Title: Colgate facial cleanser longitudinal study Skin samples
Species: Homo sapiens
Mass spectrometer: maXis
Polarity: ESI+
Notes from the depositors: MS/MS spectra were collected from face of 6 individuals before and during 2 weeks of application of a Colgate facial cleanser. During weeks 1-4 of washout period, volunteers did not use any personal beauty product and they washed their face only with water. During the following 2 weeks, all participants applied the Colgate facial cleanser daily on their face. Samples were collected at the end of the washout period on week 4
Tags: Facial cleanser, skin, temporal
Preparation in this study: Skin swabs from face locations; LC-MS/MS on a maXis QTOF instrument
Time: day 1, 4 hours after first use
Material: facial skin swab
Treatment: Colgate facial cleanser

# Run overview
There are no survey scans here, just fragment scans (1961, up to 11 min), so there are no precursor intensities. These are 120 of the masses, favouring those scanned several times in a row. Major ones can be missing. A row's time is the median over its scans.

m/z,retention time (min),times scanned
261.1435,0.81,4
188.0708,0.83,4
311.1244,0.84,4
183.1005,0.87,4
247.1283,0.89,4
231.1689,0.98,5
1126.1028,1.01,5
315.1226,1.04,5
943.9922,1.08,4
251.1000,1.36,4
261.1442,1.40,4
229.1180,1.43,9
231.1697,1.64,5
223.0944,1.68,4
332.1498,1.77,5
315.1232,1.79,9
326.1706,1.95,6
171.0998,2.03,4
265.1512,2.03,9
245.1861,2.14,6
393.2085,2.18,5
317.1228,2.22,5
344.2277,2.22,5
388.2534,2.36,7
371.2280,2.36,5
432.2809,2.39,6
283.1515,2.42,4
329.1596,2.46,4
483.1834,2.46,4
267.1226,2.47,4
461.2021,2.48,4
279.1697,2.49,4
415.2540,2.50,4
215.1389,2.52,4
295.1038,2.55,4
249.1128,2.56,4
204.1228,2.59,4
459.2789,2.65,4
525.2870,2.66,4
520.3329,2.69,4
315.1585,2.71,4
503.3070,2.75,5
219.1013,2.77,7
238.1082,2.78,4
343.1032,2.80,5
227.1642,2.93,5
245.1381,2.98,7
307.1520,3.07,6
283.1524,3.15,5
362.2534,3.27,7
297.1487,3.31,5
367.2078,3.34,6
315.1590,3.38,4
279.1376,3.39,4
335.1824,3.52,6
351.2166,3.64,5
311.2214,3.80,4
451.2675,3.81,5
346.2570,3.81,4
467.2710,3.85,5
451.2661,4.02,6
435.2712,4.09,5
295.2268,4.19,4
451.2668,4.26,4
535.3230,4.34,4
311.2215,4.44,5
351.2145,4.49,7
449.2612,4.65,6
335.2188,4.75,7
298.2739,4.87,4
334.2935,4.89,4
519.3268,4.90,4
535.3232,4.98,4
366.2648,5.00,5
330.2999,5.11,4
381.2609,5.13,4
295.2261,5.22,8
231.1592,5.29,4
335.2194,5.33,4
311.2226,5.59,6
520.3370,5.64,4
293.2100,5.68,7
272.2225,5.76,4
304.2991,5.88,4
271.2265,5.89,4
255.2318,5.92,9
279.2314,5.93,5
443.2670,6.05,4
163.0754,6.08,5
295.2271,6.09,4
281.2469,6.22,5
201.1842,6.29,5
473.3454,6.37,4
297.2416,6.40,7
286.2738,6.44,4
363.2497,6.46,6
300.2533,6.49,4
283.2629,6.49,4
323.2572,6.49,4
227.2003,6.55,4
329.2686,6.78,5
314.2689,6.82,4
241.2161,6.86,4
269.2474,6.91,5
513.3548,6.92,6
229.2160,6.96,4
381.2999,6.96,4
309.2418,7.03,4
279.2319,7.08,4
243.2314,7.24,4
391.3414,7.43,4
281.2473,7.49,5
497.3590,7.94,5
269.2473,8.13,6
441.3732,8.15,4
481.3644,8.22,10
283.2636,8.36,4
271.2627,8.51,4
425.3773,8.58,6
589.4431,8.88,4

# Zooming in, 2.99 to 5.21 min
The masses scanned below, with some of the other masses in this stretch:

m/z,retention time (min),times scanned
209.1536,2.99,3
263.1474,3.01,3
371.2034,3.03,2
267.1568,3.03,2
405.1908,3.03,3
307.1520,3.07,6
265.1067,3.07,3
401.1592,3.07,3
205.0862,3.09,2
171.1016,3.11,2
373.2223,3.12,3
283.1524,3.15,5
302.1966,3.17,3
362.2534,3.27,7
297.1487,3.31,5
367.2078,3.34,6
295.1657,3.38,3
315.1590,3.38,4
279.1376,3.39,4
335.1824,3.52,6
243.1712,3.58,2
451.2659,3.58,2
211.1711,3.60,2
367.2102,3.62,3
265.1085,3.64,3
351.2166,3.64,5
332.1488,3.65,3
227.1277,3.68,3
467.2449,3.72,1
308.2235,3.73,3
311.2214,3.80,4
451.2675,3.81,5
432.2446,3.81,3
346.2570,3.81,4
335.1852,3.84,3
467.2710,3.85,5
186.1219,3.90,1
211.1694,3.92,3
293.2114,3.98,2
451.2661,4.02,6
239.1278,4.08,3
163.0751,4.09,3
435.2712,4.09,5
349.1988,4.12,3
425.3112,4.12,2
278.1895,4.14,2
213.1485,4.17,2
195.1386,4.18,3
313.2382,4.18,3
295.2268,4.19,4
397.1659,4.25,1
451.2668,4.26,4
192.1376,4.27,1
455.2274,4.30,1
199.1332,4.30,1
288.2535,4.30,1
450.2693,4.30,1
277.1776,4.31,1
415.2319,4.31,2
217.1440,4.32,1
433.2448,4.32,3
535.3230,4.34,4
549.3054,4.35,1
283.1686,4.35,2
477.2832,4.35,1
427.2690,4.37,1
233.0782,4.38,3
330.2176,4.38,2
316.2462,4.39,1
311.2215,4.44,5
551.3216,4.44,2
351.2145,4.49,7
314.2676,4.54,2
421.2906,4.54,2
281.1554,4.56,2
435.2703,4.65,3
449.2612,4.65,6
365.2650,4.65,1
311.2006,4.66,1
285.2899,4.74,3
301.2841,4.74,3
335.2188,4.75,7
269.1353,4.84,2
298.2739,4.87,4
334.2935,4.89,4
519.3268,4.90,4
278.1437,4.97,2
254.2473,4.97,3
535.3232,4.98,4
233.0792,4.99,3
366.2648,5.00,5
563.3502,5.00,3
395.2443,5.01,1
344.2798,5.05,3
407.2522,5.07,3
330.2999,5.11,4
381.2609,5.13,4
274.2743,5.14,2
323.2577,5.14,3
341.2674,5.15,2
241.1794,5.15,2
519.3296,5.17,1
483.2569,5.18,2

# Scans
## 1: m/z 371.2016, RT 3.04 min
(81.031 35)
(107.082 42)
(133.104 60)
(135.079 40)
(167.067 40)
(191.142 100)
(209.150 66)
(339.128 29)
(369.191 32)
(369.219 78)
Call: Mass differences fit C6H10O5 to 209.150.

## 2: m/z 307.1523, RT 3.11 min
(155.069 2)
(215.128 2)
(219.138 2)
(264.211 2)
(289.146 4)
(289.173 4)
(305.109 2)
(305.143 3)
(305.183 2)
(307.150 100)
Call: Ion formula probably C15H24NaO5+. This scan alone may not settle the call.

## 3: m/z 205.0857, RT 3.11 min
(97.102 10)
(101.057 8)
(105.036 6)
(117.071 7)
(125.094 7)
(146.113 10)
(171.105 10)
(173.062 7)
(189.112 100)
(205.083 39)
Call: Composition C12H13O3+; not identified further. This scan alone may not settle the call. Much of the strong signal is not assigned to this ion.

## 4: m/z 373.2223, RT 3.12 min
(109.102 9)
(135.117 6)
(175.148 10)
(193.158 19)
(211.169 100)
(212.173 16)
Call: [M+H]+ of C19H32O7; a weak lead is CC1=C(CCC(C)OC2OC(CO)C(O)C(O)C2O)C(C)(C)CC(=O)C1 or something close to it. (p = 0.55).
Peak formulas, by exact mass: 211.169: C13H23O2+ | 193.158: C13H21O+ | 175.148: C13H19+ | 135.117: C10H15+

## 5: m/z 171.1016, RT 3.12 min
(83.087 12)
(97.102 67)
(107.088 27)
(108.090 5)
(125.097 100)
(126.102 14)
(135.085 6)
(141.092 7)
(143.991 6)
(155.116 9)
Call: Composition C9H15O3+; not identified further. This scan alone may not settle the call. (p = 0.98).
Peak formulas, by exact mass: 125.097: C8H13O+ (loss of CH2O2) | 97.102: C7H13+ (loss of C2H2O3)

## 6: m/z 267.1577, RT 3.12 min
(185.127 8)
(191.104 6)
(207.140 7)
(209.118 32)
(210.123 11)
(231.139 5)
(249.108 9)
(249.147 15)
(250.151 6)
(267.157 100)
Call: Ion formula probably C15H23O4+. (p = 0.87).
Peak formulas, by exact mass: 267.157: C15H23O4+ precursor | 249.147: C15H21O3+ (loss of H2O) | 231.139: C15H19O2+ (loss of 2 H2O) | 209.118: C12H17O3+ (loss of C3H6O)

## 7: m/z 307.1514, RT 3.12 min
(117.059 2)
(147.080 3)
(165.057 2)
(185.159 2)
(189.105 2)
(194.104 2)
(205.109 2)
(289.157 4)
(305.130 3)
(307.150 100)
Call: Ion formula probably C15H24NaO5+. This scan alone may not settle the call.

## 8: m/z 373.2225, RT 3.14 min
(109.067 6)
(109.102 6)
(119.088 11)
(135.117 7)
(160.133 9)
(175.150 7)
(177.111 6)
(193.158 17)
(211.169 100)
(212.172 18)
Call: Likely formula C19H32O7 ([M+H]+, ion C19H33O7+). (p = 0.87). Likely class: Fatty Acyls.
Peak formulas, by exact mass: 211.169: C13H23O2+ | 193.158: C13H21O+ | 177.111: C8H17O4+ | 135.117: C10H15+ | 109.102: C8H13+

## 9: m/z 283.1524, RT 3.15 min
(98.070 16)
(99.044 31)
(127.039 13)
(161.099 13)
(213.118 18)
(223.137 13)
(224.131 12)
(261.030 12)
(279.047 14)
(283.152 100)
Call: Ion formula probably C15H23O5+. This scan alone may not settle the call.

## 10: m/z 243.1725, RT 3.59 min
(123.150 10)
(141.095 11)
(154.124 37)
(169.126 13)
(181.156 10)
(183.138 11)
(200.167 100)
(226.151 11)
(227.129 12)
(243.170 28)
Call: Mass differences fit HNCO to 200.167.

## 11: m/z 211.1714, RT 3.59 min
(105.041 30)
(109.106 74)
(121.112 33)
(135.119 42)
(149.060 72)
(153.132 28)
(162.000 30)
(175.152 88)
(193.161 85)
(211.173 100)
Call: Mass differences fit H2O to 193.161.

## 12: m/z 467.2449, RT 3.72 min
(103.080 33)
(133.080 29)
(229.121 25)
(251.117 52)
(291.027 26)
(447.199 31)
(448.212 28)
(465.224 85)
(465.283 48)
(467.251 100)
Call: No annotation.

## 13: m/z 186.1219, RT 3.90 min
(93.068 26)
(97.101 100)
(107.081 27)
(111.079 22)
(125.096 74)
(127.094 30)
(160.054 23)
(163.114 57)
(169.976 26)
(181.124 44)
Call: Fragments with one fitting formula: 107.081 C3H11N2O2+.

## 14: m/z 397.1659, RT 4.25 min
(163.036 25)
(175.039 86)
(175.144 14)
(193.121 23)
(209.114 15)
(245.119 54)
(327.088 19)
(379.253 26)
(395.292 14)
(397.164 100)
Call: Ion formula probably C23H25O6+. This scan alone may not settle the call.

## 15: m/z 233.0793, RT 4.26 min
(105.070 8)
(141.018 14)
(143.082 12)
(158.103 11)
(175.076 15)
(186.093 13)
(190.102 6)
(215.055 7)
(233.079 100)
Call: Ion formula probably C11H14NaO4+. This scan alone may not settle the call. (p = 0.56).
Peak formulas, by exact mass: 233.079: C11H14NaO4+ precursor | 175.076: C11H11O2+ | 141.018: C6H5O4+ (loss of C5H9Na) | 105.070: C8H9+

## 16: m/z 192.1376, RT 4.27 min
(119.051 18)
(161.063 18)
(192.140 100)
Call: Composition C12H18NO+; not identified further. This scan alone may not settle the call.

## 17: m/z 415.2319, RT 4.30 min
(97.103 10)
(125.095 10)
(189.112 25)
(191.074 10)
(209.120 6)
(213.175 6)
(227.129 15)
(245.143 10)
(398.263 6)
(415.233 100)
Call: Composition C21H35O8+; not identified further. This ion alone may not settle the call.

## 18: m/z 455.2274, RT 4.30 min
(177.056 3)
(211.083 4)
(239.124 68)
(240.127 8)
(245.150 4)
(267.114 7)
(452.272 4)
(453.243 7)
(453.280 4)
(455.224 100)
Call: Ion formula probably C21H36NaO9+.
Peak formulas, by exact mass: 455.224: C21H36NaO9+ precursor | 245.150: C14H22NaO2+ | 239.124: C11H20NaO4+ | 211.083: C7H15O7+

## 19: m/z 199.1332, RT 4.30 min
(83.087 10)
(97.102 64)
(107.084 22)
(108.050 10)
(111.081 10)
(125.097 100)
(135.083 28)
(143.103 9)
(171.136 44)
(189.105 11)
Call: Likely formula C11H18O3 ([M+H]+, ion C11H19O3+). This scan alone may not settle the call. (p = 0.80).
Peak formulas, by exact mass: 125.097: C8H13O+ (loss of C3H6O2) | 111.081: C7H11O+ (loss of C4H8O2) | 97.102: C7H13+

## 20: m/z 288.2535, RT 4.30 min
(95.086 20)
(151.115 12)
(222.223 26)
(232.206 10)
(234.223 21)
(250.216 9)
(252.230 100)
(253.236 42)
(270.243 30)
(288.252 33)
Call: Likely formula C16H33NO3 ([M+H]+, ion C16H34NO3+). (p = 0.79).
Peak formulas, by exact mass: 288.252: C16H34NO3+ precursor | 270.243: C16H32NO2+ (loss of H2O) | 252.230: C16H30NO+ (loss of 2 H2O) | 234.223: C16H28N+ (loss of 3 H2O) | 222.223: C15H28N+ | 95.086: C7H11+

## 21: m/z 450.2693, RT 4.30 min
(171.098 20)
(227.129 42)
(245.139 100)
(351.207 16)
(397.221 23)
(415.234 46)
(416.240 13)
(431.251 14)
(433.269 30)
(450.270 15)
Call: Composition C21H40NO9+; not identified further. This scan alone may not settle the call. (p = 0.98).
Peak formulas, by exact mass: 450.270: C21H40NO9+ precursor | 415.234: C21H35O8+ (loss of H2O + NH3) | 397.221: C21H33O7+ (loss of 2 H2O + NH3) | 245.139: C12H21O5+ | 227.129: C12H19O4+

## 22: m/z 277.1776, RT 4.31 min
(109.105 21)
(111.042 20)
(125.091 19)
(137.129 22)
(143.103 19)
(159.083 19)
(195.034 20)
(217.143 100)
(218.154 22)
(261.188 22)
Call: Ion formula probably C17H25O3+. This scan alone may not settle the call. Much of the strong signal is not assigned to this ion.

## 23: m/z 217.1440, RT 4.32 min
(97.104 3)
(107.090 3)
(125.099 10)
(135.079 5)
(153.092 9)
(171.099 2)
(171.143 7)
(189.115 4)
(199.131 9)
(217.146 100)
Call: No annotation.

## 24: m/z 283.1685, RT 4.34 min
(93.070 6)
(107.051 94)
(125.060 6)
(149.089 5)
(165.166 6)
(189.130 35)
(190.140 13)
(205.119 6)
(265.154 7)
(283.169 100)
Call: Composition C19H23O2+; not identified further. This scan alone may not settle the call. Much of the strong signal is not assigned to this ion.

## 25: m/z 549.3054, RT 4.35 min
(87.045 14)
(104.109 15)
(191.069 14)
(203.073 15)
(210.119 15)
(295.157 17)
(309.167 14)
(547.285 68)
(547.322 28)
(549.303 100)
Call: Fragments with one fitting formula: 87.045 C4H7O2+.

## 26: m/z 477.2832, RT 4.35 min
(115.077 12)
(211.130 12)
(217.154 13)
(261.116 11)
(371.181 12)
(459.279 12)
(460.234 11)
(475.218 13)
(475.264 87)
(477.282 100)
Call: No annotation.

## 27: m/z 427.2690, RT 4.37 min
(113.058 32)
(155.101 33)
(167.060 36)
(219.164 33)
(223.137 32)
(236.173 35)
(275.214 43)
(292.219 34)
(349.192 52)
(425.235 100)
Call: No confident match or formula.

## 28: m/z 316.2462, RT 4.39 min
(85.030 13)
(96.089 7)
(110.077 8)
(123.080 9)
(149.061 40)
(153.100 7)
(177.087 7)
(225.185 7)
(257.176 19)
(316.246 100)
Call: Ion formula probably C17H34NO4+. This scan alone may not settle the call.

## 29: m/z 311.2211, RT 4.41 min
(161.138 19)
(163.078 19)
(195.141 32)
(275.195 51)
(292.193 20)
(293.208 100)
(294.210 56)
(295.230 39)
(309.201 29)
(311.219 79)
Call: Ion formula probably C18H31O4+. Much of the strong signal is not assigned to this ion.

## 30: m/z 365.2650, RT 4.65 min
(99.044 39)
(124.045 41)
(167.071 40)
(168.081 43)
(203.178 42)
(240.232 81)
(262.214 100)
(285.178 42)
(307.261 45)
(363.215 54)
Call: No annotation.

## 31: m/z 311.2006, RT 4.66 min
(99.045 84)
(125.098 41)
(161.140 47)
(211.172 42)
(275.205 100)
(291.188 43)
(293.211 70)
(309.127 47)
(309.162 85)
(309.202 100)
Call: Fragments with one fitting formula: 99.045 C5H7O2+.

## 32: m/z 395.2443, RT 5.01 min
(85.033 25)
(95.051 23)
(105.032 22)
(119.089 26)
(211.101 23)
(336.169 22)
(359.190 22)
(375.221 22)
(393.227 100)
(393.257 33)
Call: Unassigned.

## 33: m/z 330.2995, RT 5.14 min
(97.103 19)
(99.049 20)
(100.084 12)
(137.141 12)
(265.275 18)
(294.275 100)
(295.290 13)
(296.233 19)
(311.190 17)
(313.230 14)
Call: Ion formula probably C19H40NO3+.

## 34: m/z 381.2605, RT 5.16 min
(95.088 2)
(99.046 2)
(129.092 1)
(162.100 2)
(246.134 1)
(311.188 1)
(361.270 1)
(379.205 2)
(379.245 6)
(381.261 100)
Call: Ion formula probably C22H37O5+. This scan alone may not settle the call.

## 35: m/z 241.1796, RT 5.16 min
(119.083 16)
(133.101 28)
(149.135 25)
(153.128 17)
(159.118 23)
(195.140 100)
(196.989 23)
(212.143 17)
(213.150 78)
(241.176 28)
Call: Ion formula probably C14H25O3+.

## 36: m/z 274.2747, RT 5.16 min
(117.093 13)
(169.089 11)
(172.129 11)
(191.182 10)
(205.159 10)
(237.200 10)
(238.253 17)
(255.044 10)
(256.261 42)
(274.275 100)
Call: Ion formula probably C16H36NO2+.

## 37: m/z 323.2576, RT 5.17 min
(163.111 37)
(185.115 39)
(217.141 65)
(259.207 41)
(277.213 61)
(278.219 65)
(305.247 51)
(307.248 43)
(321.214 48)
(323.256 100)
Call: Likely formula C20H34O3 ([M+H]+, ion C20H35O3+). Much of the strong signal is not assigned to this ion.

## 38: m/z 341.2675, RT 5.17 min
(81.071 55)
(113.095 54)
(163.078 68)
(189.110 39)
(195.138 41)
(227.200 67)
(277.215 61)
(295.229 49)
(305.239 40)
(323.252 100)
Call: Ion formula probably C20H37O4+. Much of the strong signal is not assigned to this ion.

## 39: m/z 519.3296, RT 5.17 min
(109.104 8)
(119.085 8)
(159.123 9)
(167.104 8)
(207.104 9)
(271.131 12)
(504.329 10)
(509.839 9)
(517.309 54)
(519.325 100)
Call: Fragments with one fitting formula: 159.123 C6H15N4O+.

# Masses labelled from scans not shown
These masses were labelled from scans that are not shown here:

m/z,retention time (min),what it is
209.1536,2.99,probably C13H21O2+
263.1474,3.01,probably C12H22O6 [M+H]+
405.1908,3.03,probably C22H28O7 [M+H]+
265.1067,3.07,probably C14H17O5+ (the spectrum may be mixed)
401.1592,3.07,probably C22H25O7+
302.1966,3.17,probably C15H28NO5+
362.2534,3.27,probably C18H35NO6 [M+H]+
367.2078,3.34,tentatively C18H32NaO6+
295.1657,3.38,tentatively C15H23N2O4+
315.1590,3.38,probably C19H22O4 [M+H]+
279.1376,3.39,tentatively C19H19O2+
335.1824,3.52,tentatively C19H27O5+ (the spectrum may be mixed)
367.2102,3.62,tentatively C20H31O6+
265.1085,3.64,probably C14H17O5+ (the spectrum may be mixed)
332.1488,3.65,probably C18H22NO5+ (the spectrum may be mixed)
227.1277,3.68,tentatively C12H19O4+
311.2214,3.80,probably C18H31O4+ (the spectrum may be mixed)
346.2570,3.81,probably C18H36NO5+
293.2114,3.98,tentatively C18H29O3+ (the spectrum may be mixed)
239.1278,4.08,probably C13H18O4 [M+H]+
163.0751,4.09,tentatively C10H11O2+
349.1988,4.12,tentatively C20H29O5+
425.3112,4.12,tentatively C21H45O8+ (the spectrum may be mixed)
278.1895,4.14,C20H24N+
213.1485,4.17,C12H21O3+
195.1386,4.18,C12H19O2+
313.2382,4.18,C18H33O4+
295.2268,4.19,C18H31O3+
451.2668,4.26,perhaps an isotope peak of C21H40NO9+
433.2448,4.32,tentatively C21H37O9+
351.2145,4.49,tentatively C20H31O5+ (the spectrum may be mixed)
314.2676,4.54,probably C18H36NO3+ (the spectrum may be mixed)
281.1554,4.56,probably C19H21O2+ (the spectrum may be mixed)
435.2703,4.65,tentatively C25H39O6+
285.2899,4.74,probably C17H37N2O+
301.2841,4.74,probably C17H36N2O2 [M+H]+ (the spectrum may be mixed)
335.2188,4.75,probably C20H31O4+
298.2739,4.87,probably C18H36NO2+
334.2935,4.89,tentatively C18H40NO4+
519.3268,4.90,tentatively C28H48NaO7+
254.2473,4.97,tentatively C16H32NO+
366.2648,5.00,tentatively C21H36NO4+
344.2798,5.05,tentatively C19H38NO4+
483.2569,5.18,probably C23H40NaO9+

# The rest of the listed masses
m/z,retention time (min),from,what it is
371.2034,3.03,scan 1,no label
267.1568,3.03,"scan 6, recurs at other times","tentatively C15H23O4+ (perhaps background, or a peak's tail)"
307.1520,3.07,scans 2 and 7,tentatively C15H24NaO5+
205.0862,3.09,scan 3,probably C12H13O3+ (the spectrum may be mixed)
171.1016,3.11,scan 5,probably C9H15O3+
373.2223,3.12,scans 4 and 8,"tentatively CC1=C(CCC(C)OC2OC(CO)C(O)C(O)C2O)C(C)(C)CC(=O)C1 or an isomer, C19H32O7 [M+H]+"
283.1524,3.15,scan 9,tentatively C15H23O5+
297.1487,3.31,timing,probably [M+H-H2O]+ of the molecule that gives 315.1590 (C19H22O4)
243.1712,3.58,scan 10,no label
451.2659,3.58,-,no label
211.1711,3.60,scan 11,no label
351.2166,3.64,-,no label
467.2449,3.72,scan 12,no label
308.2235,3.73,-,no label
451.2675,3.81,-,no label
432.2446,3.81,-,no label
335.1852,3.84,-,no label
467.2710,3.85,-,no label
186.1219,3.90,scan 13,no label
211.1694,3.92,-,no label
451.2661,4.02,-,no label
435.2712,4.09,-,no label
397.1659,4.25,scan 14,tentatively C23H25O6+
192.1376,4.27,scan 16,probably C12H18NO+
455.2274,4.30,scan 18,tentatively C21H36NaO9+
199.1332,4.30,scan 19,probably C11H18O3 [M+H]+
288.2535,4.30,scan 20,probably C16H33NO3 [M+H]+
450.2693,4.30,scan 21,probably C21H40NO9+
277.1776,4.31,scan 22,tentatively C17H25O3+ (the spectrum may be mixed)
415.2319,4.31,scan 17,probably C21H35O8+
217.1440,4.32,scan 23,no label
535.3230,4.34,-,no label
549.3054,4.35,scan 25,no label
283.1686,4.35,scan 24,probably C19H23O2+ (the spectrum may be mixed)
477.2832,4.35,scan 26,no label
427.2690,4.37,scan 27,no label
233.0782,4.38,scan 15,tentatively C11H14NaO4+
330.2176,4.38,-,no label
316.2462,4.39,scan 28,tentatively C17H34NO4+
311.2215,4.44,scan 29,tentatively C18H31O4+ (the spectrum may be mixed)
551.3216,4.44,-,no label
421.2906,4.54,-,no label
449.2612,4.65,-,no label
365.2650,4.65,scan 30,no label
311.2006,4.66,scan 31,no label
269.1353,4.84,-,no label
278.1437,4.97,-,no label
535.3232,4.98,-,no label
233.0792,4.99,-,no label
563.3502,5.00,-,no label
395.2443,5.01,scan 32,no label
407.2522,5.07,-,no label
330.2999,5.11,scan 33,tentatively C19H40NO3+
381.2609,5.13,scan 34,tentatively C22H37O5+
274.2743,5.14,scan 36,tentatively C16H36NO2+
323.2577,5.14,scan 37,probably C20H34O3 [M+H]+ (the spectrum may be mixed)
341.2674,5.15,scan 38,tentatively C20H37O4+ (the spectrum may be mixed)
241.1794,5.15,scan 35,tentatively C14H25O3+
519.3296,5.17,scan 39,no label

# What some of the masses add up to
- At 3.38 min, 2 masses probably come from one molecule, C19H22O4: 315.1590 [M+H]+ and 297.1487 [M+H-H2O]+.